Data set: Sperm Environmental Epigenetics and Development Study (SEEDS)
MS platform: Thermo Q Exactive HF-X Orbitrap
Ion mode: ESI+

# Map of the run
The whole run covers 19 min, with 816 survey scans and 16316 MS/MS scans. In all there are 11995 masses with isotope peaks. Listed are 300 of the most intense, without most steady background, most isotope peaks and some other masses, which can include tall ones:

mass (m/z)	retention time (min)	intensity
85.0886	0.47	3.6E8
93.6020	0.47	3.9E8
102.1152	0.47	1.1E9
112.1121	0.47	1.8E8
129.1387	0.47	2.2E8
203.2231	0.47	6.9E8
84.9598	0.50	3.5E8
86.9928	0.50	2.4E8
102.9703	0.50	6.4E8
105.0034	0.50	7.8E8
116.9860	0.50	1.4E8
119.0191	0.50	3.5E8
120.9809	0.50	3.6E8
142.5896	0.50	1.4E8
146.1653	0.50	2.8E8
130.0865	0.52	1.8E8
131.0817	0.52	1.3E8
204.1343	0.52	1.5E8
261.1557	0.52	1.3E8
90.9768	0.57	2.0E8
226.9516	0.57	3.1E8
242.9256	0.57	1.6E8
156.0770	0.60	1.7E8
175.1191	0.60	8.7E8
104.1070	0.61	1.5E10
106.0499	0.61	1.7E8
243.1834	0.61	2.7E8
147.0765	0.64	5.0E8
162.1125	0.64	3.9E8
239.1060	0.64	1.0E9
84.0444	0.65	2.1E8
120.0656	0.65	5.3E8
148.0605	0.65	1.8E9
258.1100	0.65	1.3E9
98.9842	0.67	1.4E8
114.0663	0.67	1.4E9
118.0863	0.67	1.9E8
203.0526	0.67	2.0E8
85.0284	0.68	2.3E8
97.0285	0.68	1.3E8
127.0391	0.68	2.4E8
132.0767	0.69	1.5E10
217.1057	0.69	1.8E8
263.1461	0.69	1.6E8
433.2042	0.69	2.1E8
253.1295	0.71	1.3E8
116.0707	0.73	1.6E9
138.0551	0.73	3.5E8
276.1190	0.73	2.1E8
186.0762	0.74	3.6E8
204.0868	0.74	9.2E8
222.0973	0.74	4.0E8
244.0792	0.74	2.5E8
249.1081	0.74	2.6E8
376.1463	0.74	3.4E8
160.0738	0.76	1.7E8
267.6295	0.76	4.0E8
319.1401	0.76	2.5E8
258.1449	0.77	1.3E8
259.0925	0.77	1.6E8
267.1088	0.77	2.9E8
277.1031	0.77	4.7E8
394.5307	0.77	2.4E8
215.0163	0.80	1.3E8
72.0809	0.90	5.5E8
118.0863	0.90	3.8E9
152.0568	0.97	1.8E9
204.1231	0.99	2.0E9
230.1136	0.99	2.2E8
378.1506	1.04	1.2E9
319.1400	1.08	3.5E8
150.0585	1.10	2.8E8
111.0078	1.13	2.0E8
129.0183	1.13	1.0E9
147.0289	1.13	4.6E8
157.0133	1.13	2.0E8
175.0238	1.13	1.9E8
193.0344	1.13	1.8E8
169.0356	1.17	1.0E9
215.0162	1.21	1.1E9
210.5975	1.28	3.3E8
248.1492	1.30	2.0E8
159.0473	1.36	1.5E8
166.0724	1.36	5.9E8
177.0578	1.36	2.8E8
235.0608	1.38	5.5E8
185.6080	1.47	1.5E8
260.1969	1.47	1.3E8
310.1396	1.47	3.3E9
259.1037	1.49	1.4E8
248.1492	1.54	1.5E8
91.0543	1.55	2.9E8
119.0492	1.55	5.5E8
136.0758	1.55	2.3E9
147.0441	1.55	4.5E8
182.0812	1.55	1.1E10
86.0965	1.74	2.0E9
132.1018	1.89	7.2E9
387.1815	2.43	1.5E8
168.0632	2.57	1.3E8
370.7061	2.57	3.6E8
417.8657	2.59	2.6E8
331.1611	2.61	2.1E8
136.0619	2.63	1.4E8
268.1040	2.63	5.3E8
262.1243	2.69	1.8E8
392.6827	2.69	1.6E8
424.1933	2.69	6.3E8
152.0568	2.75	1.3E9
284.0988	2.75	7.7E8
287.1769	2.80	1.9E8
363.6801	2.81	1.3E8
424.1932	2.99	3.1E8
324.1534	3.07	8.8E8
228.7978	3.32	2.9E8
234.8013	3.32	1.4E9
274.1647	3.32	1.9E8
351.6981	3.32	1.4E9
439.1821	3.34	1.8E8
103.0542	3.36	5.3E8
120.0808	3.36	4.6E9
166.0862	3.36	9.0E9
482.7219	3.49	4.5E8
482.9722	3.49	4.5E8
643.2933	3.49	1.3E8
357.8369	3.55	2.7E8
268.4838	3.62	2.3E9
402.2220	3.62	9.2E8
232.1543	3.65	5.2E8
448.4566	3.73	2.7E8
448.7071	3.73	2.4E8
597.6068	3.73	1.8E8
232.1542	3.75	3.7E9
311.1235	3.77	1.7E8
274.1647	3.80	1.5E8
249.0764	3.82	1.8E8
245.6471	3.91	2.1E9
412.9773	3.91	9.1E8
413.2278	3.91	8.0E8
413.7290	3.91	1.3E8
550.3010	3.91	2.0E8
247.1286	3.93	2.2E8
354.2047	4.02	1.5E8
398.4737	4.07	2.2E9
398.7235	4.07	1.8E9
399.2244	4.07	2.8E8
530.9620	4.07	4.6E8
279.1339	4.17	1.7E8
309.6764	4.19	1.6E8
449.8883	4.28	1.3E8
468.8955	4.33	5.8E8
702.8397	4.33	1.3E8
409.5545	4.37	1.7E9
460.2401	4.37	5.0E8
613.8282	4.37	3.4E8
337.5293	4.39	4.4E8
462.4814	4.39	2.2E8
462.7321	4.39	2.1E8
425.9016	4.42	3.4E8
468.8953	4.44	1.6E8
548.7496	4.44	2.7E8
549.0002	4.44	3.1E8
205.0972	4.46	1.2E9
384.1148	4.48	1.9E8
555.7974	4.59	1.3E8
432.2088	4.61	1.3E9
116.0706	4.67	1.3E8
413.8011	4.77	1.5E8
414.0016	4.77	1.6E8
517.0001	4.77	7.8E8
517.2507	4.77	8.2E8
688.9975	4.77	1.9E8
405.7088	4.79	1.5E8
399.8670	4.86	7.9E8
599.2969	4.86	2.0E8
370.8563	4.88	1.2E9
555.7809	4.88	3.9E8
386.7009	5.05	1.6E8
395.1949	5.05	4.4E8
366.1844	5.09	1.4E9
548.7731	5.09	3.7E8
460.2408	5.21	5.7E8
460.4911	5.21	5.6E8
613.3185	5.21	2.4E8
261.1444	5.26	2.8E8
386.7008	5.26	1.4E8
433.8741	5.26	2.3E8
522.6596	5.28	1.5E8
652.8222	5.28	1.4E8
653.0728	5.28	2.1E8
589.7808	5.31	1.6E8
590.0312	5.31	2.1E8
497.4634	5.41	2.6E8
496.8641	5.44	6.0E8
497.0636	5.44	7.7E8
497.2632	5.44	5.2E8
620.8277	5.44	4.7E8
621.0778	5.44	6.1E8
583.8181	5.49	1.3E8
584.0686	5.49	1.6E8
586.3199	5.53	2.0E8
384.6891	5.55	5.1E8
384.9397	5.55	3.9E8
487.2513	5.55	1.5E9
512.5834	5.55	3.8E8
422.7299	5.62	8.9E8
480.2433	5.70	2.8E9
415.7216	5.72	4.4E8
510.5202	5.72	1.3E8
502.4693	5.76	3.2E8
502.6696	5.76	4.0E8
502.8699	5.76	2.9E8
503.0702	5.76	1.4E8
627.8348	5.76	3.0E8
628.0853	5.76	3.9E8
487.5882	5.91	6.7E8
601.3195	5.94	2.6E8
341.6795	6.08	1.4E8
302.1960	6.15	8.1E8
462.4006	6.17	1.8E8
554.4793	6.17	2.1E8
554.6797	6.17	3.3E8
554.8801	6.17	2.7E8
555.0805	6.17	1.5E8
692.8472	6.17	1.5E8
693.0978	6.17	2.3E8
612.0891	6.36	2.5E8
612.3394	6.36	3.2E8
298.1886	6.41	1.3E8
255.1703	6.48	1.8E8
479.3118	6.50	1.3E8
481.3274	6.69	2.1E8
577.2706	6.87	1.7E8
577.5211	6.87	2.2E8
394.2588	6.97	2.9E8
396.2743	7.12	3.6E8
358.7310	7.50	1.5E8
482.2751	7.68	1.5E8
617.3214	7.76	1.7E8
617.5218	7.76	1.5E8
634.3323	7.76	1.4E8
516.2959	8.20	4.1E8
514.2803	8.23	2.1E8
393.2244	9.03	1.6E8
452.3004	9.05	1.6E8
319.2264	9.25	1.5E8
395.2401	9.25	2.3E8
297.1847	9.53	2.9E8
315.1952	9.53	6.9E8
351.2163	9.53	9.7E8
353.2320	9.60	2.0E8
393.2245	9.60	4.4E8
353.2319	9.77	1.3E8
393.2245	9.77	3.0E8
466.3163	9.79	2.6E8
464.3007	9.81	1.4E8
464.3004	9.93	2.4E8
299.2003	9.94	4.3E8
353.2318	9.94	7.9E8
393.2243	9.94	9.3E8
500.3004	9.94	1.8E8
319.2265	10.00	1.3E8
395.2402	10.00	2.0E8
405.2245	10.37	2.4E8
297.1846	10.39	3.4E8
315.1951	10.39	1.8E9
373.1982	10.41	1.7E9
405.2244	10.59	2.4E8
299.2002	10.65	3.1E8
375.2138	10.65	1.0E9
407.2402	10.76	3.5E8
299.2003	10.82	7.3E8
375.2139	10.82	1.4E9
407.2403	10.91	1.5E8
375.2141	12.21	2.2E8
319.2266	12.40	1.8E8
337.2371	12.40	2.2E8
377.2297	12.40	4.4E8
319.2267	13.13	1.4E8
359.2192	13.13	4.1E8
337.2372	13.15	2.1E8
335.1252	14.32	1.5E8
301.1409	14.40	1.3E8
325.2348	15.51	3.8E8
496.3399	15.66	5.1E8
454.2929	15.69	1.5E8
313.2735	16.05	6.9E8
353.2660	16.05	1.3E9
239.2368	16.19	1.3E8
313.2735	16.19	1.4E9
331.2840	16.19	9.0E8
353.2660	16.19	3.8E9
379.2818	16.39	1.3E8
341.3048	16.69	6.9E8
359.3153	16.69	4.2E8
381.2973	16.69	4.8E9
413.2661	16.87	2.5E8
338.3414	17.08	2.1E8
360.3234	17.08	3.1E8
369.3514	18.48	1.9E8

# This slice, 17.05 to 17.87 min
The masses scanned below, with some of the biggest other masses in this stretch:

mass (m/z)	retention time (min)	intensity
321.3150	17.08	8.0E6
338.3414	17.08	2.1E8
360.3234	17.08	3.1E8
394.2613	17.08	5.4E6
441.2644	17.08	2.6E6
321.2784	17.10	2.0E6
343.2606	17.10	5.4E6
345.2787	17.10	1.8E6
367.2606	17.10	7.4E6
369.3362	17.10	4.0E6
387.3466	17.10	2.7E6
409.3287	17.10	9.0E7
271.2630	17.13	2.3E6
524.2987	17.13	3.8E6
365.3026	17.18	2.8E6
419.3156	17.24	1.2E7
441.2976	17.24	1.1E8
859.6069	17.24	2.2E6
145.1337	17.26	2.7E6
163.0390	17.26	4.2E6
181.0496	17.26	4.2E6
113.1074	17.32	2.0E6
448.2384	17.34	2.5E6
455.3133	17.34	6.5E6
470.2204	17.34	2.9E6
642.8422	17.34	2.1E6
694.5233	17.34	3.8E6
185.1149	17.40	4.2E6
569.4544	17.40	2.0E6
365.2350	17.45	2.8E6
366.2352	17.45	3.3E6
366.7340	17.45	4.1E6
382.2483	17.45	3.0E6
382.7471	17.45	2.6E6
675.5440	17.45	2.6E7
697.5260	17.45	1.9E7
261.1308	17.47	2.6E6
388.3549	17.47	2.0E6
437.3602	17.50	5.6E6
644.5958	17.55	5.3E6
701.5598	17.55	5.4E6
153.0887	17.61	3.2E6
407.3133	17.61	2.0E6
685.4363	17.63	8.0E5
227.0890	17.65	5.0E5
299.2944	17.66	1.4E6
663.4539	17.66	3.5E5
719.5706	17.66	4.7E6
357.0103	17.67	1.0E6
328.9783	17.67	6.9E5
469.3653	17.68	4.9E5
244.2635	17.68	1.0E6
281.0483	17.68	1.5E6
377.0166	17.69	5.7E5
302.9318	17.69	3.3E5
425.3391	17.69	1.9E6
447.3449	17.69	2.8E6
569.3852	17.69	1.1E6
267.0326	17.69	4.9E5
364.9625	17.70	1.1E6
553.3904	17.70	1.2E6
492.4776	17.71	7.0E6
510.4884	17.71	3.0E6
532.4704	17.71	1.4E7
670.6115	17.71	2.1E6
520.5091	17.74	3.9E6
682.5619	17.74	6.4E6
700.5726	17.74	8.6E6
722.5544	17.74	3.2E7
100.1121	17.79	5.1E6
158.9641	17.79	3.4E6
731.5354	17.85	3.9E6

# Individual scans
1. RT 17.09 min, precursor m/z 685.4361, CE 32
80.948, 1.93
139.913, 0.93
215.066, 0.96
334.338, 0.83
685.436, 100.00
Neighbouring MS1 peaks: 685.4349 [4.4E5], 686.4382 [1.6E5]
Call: Composition C42H63NaO4P+; not identified further. Another ion of the same compound would help confirm this.

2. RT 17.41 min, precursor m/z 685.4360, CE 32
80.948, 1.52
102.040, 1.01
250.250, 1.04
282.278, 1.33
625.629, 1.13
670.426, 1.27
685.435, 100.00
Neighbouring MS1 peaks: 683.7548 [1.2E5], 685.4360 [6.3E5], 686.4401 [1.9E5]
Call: Composition C42H63NaO4P+; not identified further. Another ion of the same compound would help confirm this.

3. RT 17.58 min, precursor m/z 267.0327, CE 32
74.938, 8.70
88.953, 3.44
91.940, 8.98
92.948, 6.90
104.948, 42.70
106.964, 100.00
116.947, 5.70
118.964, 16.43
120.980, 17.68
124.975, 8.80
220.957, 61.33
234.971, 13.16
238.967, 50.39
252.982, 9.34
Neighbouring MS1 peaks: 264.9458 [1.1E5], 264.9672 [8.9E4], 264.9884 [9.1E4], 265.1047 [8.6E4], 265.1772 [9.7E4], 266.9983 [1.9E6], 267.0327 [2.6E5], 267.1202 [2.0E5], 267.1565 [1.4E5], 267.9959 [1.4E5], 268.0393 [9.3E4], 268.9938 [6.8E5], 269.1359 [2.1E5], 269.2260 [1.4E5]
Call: Likely inorganic or metal-containing ion. The spectrum may be mixed.

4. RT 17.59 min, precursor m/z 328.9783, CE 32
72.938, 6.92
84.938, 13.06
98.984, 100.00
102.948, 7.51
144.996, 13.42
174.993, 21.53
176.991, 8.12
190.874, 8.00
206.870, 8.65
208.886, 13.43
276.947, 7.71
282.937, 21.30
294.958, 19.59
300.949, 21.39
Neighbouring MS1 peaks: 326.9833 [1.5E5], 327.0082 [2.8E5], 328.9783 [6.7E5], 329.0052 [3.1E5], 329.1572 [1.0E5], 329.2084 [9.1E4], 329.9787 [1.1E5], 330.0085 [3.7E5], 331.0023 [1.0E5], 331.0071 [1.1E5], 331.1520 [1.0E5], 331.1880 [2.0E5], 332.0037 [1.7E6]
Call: Likely inorganic or metal-containing ion.

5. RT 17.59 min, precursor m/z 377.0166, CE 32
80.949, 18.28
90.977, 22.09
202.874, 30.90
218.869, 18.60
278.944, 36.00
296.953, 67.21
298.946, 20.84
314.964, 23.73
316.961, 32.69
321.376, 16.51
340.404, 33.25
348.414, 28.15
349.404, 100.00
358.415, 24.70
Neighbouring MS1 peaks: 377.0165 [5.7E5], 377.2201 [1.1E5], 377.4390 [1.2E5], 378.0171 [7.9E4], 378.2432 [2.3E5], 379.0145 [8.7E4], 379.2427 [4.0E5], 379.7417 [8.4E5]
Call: Likely inorganic or metal-containing ion. A better scan would help confirm this.

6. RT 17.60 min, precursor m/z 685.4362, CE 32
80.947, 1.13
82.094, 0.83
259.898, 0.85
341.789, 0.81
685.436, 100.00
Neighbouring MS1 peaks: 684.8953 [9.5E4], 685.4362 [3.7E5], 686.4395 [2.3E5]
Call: Composition C42H63NaO4P+; not identified further. Another ion of the same compound would help confirm this.

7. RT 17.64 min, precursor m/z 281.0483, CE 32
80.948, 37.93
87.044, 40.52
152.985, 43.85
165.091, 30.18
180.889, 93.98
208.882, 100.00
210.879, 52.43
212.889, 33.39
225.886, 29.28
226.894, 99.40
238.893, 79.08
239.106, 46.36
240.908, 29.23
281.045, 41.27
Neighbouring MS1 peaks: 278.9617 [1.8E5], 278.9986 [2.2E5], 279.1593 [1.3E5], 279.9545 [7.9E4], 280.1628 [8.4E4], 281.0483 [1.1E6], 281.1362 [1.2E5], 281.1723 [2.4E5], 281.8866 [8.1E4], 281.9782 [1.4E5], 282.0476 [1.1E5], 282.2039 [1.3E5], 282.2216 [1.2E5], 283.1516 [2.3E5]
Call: Likely inorganic or metal-containing ion.

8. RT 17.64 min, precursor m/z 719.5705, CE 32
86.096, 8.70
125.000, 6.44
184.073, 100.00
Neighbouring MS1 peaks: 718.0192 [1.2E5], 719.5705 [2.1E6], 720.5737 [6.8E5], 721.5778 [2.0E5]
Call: Likely formula C39H79N2O7P ([M+H]+, ion C39H80N2O7P+).
Fragment ions:
  m/z 184.073 C5H15NO4P+
  m/z 125.000 C2H6O4P+
  m/z 86.096 C5H12N+

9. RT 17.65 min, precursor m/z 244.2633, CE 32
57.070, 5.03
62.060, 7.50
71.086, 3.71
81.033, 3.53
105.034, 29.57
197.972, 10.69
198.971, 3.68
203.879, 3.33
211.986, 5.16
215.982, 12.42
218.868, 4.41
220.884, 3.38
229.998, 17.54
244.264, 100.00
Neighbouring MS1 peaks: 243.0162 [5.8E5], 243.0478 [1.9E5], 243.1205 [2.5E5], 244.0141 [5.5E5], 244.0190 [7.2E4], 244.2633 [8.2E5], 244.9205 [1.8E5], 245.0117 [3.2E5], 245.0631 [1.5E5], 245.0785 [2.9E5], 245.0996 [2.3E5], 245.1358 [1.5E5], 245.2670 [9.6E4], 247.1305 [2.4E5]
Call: Likely formula C15H33NO ([M+H]+, ion C15H34NO+). The spectrum may be mixed.

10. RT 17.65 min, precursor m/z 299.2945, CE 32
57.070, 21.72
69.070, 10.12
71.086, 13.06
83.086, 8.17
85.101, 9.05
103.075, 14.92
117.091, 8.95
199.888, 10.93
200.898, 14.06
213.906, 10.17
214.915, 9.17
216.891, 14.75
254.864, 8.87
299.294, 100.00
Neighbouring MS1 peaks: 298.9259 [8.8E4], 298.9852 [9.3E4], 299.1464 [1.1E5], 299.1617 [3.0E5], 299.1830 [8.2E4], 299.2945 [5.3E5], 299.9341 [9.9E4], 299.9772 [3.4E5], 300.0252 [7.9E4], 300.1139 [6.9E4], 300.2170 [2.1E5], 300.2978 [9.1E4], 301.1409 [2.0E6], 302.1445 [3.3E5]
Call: Likely formula C19H38O2 ([M+H]+, ion C19H39O2+). The spectrum may be mixed.

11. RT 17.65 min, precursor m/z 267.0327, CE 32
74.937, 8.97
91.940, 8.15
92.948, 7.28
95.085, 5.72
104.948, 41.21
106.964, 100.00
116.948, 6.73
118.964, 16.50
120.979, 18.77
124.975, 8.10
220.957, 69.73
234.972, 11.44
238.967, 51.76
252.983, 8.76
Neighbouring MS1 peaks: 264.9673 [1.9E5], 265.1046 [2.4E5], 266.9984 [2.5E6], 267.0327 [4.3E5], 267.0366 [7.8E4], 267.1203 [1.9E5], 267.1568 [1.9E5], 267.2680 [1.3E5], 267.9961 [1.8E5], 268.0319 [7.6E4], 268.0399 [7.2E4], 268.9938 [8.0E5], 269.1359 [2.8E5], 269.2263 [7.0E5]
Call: Likely inorganic or metal-containing ion. The spectrum may be mixed.

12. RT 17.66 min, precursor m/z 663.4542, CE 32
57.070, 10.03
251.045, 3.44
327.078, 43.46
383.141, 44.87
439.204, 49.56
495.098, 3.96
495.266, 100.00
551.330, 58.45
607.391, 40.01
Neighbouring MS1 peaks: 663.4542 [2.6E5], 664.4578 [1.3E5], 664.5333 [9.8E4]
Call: [M+H]+ of C42H63O4P; probably Tris(2,4-di-tert-butylphenyl)phosphate, CC(C)(C)c1ccc(OP(=O)(Oc2ccc(C(C)(C)C)cc2C(C)(C)C)Oc2ccc(C(C)(C)C)cc2C(C)(C)C)c(C(C)(C)C)c1 or a near isomer. Likely class: Organic phosphoric acids and derivatives.
Fragment ions:
  m/z 607.391 C38H56O4P+ (loss of C4H8)
  m/z 551.330 C34H48O4P+ (loss of C8H16)
  m/z 495.266 C30H40O4P+ (loss of C12H24)
  m/z 439.204 C26H32O4P+
  m/z 383.141 C22H24O4P+
  m/z 327.078 C18H16O4P+
  m/z 57.070 C4H9+
Structure candidates for C42H63O4P [M+H]+, most likely first:
  Tris(2,4-di-tert-butylphenyl)phosphate, CC(C)(C)c1ccc(OP(=O)(Oc2ccc(C(C)(C)C)cc2C(C)(C)C)Oc2ccc(C(C)(C)C)cc2C(C)(C)C)c(C(C)(C)C)c1: 31%
  tris(3,5-ditert-butylphenyl) phosphate, CC(C)(C)c1cc(OP(=O)(Oc2cc(C(C)(C)C)cc(C(C)(C)C)c2)Oc2cc(C(C)(C)C)cc(C(C)(C)C)c2)cc(C(C)(C)C)c1: 5%
  tris[2-(2,4,4-trimethylpentan-2-yl)phenyl] phosphate, CC(C)(C)CC(C)(C)c1ccccc1OP(=O)(Oc1ccccc1C(C)(C)CC(C)(C)C)Oc1ccccc1C(C)(C)CC(C)(C)C: 5%
  other: 59%

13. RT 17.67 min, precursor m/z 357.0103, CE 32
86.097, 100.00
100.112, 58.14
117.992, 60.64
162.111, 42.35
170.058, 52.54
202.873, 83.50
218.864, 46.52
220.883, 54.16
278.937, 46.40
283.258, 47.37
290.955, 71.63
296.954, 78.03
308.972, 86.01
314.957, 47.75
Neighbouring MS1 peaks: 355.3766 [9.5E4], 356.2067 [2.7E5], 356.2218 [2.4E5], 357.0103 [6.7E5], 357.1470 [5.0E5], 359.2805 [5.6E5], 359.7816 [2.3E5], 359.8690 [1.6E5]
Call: Likely inorganic or metal-containing ion. A better scan would help confirm this.

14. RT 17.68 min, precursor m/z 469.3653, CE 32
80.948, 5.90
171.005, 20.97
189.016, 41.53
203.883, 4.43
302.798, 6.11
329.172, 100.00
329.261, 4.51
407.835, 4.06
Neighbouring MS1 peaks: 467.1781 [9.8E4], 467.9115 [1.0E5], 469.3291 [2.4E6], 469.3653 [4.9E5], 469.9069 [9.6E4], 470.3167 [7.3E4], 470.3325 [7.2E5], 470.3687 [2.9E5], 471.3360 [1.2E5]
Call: Composition C29H50NaO3+; not identified further. Another ion of the same compound would help confirm this. The spectrum may be mixed.

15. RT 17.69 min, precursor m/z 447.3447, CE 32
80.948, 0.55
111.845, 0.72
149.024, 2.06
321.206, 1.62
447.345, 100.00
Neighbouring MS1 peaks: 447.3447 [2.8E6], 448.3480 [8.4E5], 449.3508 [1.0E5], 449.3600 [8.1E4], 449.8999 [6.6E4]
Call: Tentative composition C26H48NaO4+.

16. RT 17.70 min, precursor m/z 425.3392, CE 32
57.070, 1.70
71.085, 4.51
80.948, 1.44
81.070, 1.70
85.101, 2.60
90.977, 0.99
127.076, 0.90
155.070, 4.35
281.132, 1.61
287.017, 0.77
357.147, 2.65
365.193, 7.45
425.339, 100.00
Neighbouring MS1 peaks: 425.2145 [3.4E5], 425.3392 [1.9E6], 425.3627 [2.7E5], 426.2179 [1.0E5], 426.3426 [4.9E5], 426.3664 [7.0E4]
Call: Small ions: 155.070 C8H11O3+, 127.076 C7H11O2+, 85.101 C6H13+, 81.070 C6H9+, 71.085 C5H11+, 57.070 C4H9+.

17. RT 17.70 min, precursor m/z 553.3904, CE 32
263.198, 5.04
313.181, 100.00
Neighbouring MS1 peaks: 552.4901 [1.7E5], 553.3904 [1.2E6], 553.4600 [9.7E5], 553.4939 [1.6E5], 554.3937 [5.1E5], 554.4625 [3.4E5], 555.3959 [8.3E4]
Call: Tentative composition C30H58NaO5S+. A better scan would help confirm this.
Fragment ions:
  m/z 313.181 C15H30NaO3S+
  m/z 263.198 C15H28NaO2+
Structure candidates for C30H58O5S [M+Na]+, most likely first:
  Didodecyl 3,3'-sulphinylbispropionate, CCCCCCCCCCCCOC(=O)CC[S+]([O-])CCC(=O)OCCCCCCCCCCCC: 24%
  other: 76%

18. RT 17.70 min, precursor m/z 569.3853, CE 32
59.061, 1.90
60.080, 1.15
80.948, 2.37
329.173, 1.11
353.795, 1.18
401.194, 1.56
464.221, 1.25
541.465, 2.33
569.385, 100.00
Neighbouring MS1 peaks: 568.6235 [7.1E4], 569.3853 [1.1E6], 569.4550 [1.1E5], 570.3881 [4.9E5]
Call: Tentative composition C30H58NaO6S+. Another ion of the same compound would help confirm this.

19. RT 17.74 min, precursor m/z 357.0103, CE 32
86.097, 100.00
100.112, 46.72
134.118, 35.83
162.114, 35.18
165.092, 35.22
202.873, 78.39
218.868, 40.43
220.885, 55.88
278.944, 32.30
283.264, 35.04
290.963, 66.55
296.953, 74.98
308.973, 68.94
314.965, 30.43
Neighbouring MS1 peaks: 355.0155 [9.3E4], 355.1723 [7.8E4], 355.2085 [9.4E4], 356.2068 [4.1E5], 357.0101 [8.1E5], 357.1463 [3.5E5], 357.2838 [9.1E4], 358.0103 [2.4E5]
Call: Likely inorganic or metal-containing ion.

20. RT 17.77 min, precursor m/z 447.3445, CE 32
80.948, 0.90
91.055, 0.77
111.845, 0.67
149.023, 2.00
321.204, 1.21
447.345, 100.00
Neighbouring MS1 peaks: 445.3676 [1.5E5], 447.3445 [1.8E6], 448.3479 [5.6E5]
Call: Composition C26H48NaO4+; not identified further.

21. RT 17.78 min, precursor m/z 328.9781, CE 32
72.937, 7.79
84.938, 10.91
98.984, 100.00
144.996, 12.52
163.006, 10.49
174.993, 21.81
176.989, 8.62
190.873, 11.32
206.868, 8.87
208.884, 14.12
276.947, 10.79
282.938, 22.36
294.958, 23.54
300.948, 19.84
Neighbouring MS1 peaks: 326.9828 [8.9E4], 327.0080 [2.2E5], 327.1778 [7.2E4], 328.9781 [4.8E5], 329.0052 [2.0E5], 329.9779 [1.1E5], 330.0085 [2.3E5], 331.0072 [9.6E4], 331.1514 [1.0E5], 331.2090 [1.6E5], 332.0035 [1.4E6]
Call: Likely inorganic or metal-containing ion.

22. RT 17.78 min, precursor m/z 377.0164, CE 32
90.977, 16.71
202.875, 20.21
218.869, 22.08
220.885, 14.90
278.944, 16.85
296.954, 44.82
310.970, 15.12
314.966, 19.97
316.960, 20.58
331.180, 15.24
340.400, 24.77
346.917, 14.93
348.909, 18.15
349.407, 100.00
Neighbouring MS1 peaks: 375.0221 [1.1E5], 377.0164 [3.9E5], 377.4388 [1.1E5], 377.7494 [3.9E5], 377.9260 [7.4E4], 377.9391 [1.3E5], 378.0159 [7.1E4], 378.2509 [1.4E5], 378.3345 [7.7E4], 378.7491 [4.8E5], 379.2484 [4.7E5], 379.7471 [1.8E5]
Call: Likely inorganic or metal-containing ion. The spectrum may be mixed.

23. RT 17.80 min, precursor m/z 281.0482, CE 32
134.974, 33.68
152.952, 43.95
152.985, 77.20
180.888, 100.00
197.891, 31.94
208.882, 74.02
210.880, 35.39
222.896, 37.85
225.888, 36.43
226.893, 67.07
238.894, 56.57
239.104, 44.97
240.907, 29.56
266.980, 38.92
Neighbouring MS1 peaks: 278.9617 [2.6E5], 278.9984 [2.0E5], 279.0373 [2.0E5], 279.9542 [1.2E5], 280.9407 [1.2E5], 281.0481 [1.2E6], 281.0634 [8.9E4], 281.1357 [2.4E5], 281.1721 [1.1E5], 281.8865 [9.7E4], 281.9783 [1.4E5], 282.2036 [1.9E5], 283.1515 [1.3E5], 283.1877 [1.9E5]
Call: Likely inorganic or metal-containing ion.

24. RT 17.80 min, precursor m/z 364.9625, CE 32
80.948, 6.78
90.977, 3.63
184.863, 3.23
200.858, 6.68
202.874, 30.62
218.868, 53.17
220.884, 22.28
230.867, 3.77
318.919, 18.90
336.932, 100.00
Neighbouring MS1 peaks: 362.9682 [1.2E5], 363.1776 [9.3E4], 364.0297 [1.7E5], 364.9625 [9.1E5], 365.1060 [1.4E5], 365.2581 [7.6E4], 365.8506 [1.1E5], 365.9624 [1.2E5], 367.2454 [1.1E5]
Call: Likely inorganic or metal-containing ion.

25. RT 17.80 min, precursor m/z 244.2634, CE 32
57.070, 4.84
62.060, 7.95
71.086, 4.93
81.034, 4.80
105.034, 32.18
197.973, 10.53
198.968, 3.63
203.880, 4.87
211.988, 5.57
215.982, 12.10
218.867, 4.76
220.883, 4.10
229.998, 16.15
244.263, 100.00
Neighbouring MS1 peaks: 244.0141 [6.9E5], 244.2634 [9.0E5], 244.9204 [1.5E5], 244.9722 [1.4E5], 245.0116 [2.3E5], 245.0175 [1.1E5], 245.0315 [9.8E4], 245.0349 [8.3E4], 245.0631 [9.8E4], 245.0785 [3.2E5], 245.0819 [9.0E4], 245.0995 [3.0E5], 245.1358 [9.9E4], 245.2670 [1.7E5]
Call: Likely formula C15H33NO ([M+H]+, ion C15H34NO+). The spectrum may be mixed.

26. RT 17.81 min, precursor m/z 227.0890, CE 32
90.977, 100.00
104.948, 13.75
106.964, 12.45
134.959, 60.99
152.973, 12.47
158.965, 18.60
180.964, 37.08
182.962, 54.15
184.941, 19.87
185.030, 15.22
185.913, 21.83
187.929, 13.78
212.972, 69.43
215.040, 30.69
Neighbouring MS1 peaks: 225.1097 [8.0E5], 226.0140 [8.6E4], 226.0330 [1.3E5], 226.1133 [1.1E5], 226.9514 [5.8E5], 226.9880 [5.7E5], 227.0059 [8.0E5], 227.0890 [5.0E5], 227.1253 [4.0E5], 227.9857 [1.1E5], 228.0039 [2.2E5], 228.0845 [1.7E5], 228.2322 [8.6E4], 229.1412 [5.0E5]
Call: Likely inorganic or metal-containing ion. The spectrum may be mixed.

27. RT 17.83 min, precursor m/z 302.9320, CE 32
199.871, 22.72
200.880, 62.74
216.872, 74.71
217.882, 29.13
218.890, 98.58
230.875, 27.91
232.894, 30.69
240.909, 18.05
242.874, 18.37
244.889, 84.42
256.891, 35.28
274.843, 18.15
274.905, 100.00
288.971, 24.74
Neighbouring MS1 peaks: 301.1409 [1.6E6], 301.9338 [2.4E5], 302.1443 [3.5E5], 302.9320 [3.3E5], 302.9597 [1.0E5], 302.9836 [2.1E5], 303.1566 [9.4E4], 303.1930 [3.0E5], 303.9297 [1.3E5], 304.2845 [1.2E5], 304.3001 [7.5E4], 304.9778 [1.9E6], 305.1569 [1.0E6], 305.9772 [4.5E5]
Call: Likely inorganic or metal-containing ion. The spectrum may be mixed.

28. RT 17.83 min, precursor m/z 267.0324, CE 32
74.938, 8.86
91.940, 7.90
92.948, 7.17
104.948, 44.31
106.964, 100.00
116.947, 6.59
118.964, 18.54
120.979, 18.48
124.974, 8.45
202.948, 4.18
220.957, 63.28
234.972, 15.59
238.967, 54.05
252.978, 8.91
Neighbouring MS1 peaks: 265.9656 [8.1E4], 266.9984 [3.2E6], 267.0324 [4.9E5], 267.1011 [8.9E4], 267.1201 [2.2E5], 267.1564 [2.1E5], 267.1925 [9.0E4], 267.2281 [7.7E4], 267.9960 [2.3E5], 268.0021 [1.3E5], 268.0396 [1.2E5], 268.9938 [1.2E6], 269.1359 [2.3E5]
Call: Likely inorganic or metal-containing ion. The spectrum may be mixed.

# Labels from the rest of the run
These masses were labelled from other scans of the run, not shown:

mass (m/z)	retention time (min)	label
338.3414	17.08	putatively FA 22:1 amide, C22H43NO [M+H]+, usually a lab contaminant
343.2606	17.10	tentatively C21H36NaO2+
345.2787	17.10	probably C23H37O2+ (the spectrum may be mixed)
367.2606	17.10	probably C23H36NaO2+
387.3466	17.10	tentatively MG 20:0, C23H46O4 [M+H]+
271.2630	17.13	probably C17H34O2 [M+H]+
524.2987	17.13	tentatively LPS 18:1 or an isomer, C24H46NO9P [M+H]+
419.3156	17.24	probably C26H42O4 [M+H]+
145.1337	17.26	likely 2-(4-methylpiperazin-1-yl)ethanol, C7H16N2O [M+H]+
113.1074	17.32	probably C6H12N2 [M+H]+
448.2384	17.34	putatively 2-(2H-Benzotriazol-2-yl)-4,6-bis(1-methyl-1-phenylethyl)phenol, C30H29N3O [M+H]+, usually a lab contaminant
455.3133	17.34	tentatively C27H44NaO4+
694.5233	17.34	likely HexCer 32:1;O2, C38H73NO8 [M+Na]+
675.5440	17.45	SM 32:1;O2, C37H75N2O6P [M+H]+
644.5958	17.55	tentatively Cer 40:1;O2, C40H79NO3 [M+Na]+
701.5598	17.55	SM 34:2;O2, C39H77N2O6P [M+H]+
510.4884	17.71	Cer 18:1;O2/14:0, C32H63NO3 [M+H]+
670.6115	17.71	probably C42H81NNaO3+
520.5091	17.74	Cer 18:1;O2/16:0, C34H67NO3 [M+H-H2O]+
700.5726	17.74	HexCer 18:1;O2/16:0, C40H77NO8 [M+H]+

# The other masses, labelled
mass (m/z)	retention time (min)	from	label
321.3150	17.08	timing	probably [M+H-NH3]+ of the molecule that gives 338.3414 (putatively FA 22:1 amide), usually a lab contaminant
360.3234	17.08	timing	probably [M+Na]+ of the molecule that gives 338.3414 (putatively FA 22:1 amide), usually a lab contaminant
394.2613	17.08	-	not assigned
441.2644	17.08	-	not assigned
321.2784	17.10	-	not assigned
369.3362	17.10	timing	probably [M+H-H2O]+ of the molecule that gives 387.3466 (tentatively MG 20:0)
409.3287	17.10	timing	probably [M+Na]+ of the molecule that gives 387.3466 (tentatively MG 20:0)
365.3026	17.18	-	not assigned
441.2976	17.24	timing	probably [M+Na]+ of the molecule that gives 419.3156 (C26H42O4)
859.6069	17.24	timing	probably [2M+Na]+ of the molecule that gives 419.3156 (C26H42O4)
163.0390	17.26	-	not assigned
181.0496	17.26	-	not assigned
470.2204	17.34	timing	probably [M+Na]+ of the molecule that gives 448.2384 (C30H29N3O), usually a lab contaminant
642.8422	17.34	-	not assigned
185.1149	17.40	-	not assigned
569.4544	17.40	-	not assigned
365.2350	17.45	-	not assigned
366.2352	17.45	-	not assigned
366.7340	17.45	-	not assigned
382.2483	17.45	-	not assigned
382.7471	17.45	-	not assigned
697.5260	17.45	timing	probably [M+Na]+ of the molecule that gives 675.5440 (SM 32:1;O2)
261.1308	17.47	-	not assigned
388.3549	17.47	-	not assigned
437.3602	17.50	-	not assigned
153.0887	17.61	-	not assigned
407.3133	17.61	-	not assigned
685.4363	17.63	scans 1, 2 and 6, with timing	probably [M+Na]+ of the molecule that gives 663.4539 (likely Tris(2,4-di-tert-butylphenyl)phosphate or an isomer), usually a lab contaminant
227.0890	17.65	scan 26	probably an inorganic or metal-containing ion
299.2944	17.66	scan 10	probably C19H38O2 [M+H]+ (the spectrum may be mixed)
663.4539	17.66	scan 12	likely Tris(2,4-di-tert-butylphenyl)phosphate or an isomer, C42H63O4P [M+H]+, usually a lab contaminant
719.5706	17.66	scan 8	probably C39H79N2O7P [M+H]+
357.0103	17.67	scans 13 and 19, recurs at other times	probably an inorganic or metal-containing ion (perhaps background, or a peak's tail)
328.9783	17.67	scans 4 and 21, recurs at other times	probably an inorganic or metal-containing ion (perhaps background, or a peak's tail)
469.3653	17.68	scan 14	probably C29H50NaO3+ (the spectrum may be mixed)
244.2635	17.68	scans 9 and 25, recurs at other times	probably C15H33NO [M+H]+ (the spectrum may be mixed) (perhaps background, or a peak's tail)
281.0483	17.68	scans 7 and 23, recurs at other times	probably an inorganic or metal-containing ion (perhaps background, or a peak's tail)
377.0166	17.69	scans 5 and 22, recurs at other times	probably an inorganic or metal-containing ion (perhaps background, or a peak's tail)
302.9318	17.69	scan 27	probably an inorganic or metal-containing ion
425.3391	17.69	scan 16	not assigned
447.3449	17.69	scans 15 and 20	tentatively C26H48NaO4+
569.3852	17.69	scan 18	tentatively C30H58NaO6S+
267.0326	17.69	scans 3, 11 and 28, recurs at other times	probably an inorganic or metal-containing ion (perhaps background, or a peak's tail)
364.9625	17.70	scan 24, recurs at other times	probably an inorganic or metal-containing ion (perhaps background, or a peak's tail)
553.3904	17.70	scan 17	tentatively C30H58NaO5S+
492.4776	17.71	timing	probably [M+H-H2O]+ of the molecule that gives 510.4884 (Cer 18:1;O2/14:0)
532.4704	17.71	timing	probably [M+Na]+ of the molecule that gives 510.4884 (Cer 18:1;O2/14:0)
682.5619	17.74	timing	probably [M+H-H2O]+ of the molecule that gives 700.5726 (HexCer 18:1;O2/16:0)
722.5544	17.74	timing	probably [M+Na]+ of the molecule that gives 700.5726 (HexCer 18:1;O2/16:0)
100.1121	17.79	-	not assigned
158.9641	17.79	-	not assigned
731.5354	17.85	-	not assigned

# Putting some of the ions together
- At 17.08 min, 3 masses probably come from one molecule, putatively FA 22:1 amide (C22H43NO), usually a lab contaminant: 338.3414 [M+H]+, 360.3234 [M+Na]+ and 321.3150 [M+H-NH3]+.
- At 17.10 min, 3 masses probably come from one molecule, tentatively MG 20:0 (C23H46O4): 387.3466 [M+H]+, 409.3287 [M+Na]+ and 369.3362 [M+H-H2O]+.
- At 17.24 min, 3 masses probably come from one molecule, C26H42O4: 419.3156 [M+H]+, 441.2976 [M+Na]+ and 859.6069 [2M+Na]+.
- At 17.34 min, 2 masses probably come from one molecule, putatively 2-(2H-Benzotriazol-2-yl)-4,6-bis(1-methyl-1-phenylethyl)phenol (C30H29N3O), usually a lab contaminant: 448.2384 [M+H]+ and 470.2204 [M+Na]+.
- At 17.45 min, 2 masses probably come from one molecule, SM 32:1;O2 (C37H75N2O6P): 675.5440 [M+H]+ and 697.5260 [M+Na]+.
- At 17.66 min, 2 masses probably come from one molecule, likely Tris(2,4-di-tert-butylphenyl)phosphate or an isomer (C42H63O4P), usually a lab contaminant: 663.4539 [M+H]+ and 685.4363 [M+Na]+.
- At 17.71 min, 3 masses probably come from one molecule, Cer 18:1;O2/14:0 (C32H63NO3): 510.4884 [M+H]+, 532.4704 [M+Na]+ and 492.4776 [M+H-H2O]+.
- At 17.74 min, 3 masses probably come from one molecule, HexCer 18:1;O2/16:0 (C40H77NO8): 700.5726 [M+H]+, 722.5544 [M+Na]+ and 682.5619 [M+H-H2O]+.